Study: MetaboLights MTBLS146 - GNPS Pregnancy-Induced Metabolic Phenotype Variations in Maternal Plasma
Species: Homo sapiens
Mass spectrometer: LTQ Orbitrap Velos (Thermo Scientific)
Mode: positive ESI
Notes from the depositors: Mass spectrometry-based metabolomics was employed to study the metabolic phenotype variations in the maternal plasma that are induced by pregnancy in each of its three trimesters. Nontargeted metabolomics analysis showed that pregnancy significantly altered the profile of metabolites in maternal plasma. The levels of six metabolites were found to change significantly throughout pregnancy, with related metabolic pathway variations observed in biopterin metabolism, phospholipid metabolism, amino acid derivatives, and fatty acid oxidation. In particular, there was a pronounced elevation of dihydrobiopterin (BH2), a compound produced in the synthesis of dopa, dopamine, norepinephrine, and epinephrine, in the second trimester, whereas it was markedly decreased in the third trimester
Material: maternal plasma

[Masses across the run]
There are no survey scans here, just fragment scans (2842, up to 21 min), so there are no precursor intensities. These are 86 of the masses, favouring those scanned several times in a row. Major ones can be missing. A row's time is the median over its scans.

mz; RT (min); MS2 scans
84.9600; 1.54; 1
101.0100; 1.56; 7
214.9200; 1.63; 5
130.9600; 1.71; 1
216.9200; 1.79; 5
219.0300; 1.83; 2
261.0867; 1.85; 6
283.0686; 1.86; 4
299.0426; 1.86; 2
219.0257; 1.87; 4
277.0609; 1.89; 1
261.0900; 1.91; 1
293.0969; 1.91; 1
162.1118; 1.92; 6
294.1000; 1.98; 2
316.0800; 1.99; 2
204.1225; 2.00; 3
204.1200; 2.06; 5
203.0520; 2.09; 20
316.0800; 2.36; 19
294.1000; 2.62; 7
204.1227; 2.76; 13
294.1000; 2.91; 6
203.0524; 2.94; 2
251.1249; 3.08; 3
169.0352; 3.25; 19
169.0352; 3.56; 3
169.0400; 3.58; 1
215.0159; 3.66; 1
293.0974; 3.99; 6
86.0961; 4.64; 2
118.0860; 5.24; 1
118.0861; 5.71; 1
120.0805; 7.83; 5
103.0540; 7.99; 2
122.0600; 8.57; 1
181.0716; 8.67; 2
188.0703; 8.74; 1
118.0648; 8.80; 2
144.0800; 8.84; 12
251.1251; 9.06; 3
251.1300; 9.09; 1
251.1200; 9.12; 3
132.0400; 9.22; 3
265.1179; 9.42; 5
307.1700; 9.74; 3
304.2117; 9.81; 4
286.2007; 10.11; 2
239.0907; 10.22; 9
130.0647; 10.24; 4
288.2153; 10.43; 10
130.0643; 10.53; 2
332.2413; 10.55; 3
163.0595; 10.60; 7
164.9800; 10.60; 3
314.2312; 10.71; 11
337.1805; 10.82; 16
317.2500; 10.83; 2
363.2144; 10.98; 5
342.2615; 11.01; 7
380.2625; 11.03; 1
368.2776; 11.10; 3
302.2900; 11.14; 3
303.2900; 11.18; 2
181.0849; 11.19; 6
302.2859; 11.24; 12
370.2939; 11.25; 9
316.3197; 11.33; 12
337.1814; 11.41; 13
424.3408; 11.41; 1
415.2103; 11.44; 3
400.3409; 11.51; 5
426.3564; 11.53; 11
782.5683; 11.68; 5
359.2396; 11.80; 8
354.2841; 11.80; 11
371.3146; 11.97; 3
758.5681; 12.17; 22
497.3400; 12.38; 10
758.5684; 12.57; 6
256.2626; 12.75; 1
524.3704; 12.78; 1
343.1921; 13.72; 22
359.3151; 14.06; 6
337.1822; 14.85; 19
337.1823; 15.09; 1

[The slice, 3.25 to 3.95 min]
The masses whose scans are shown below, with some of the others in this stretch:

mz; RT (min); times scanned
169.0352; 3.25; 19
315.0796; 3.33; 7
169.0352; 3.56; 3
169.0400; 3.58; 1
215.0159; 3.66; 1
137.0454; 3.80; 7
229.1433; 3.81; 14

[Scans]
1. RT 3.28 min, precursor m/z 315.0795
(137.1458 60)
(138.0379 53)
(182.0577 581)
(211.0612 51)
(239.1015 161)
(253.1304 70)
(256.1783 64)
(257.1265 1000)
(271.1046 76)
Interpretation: Ion formula probably C10H16N2NaO8+. A better scan would help confirm this. Some main peaks are unassigned, so the spectrum may be mixed.

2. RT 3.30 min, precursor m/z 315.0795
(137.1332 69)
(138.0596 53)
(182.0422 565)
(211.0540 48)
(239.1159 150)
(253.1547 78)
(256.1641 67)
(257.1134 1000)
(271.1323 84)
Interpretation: The ion is C10H16N2NaO8+. A better scan would help confirm this. Some main peaks are unassigned, so the spectrum may be mixed.

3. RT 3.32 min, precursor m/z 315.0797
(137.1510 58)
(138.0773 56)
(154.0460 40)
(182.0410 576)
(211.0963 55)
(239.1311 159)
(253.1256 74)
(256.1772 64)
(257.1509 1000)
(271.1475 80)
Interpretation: Ion formula probably C10H16N2NaO8+. A better scan would help confirm this. Some main peaks are unassigned, so the spectrum may be mixed.

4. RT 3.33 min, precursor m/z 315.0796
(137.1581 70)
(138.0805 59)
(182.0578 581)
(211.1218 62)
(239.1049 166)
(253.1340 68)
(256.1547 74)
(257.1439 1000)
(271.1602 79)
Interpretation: The ion is C10H16N2NaO8+. A better scan would help confirm this. Some main peaks are unassigned, so the spectrum may be mixed.

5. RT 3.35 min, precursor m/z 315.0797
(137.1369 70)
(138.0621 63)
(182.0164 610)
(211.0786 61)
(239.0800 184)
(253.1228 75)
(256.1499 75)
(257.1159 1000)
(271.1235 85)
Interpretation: Ion formula probably C10H16N2NaO8+. A better scan would help confirm this. Some main peaks are unassigned, so the spectrum may be mixed.

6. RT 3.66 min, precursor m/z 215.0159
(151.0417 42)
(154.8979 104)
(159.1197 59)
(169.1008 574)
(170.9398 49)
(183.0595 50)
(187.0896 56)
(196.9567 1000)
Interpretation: The ion is C6H8NaO7+. A better scan would help confirm this. Some main peaks are unassigned, so the spectrum may be mixed.

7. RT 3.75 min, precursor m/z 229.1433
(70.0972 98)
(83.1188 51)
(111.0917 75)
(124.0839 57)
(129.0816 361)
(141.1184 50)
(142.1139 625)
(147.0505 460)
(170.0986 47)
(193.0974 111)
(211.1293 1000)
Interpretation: Ion formula probably C12H21O4+. A better scan would help confirm this. Some main peaks are unassigned, so the spectrum may be mixed.

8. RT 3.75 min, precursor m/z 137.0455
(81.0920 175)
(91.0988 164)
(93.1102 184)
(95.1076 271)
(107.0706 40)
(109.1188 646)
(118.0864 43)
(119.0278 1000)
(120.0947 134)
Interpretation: Ion formula probably C5H5N4O+. A better scan would help confirm this. Some main peaks are unassigned, so the spectrum may be mixed.

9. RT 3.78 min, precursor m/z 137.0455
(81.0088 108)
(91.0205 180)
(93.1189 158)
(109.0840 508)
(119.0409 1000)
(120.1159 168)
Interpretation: Ion formula probably C5H5N4O+. A better scan would help confirm this. Some main peaks are unassigned, so the spectrum may be mixed.

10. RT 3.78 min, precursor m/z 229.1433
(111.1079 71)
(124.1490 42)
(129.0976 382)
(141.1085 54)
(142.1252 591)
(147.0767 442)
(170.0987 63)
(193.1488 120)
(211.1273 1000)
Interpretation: Ion formula probably C12H21O4+. A better scan would help confirm this. Some main peaks are unassigned, so the spectrum may be mixed.

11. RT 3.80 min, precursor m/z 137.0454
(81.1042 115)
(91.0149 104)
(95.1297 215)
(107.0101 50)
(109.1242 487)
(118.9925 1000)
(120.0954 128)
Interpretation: Ion formula probably C4H9O5+. A better scan would help confirm this. Some main peaks are unassigned, so the spectrum may be mixed.

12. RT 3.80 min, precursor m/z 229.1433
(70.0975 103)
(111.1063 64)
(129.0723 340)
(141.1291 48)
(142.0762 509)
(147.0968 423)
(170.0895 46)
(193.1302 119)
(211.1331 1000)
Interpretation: The ion is C12H21O4+. A better scan would help confirm this.
Assigned peaks: 211.1331 = C12H19O3+ (H2O lost)

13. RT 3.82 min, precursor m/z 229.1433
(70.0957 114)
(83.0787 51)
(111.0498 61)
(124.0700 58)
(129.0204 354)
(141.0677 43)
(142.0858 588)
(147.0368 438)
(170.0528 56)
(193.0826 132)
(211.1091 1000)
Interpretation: Ion formula probably C12H21O4+. A better scan would help confirm this. Some main peaks are unassigned, so the spectrum may be mixed.

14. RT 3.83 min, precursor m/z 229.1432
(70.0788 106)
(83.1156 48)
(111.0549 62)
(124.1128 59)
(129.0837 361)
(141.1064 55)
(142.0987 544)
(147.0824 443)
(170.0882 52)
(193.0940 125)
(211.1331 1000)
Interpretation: Ion formula probably C12H21O4+.
Assigned peaks: 211.1331 = C12H19O3+ (H2O lost)

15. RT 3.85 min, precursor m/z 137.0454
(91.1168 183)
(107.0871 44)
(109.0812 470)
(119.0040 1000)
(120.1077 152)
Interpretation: Ion formula probably C5H5N4O+. A better scan would help confirm this. Some main peaks are unassigned, so the spectrum may be mixed.

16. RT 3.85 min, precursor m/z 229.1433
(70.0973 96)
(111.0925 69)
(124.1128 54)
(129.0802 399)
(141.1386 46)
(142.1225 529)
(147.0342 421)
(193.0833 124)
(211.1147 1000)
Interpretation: Ion formula probably C12H21O4+. A better scan would help confirm this. Some main peaks are unassigned, so the spectrum may be mixed.

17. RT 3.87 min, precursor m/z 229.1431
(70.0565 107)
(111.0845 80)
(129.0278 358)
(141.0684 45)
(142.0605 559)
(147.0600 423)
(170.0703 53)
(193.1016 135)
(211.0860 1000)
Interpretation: The ion is C12H21O4+. A better scan would help confirm this. Some main peaks are unassigned, so the spectrum may be mixed.

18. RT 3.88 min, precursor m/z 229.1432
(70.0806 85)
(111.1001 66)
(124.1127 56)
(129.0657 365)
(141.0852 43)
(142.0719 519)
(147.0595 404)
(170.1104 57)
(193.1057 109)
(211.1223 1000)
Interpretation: Ion formula probably C12H21O4+. A better scan would help confirm this. Some main peaks are unassigned, so the spectrum may be mixed.

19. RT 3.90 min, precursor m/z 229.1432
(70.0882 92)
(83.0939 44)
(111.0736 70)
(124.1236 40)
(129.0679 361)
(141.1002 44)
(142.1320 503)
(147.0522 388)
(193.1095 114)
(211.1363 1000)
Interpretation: Ion formula probably C12H21O4+. A better scan would help confirm this. Some main peaks are unassigned, so the spectrum may be mixed.

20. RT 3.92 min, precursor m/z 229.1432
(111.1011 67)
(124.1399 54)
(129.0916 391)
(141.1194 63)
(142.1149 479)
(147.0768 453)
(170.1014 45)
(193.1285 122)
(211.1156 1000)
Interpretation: Ion formula probably C12H21O4+. A better scan would help confirm this. Some main peaks are unassigned, so the spectrum may be mixed.

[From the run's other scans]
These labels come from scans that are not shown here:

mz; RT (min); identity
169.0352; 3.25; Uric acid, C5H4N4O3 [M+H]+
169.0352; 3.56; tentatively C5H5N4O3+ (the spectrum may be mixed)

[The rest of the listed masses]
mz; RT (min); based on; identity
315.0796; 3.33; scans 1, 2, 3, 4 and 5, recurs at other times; tentatively C10H16N2NaO8+ (the spectrum may be mixed) (perhaps background, or a peak's tail)
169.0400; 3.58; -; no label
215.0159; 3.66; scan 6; probably C6H8NaO7+ (the spectrum may be mixed)
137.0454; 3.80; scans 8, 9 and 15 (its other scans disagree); tentatively C5H5N4O+ (the spectrum may be mixed)
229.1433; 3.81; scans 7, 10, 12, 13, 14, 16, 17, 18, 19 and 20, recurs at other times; tentatively C12H21O4+ (the spectrum may be mixed) (perhaps background, or a peak's tail)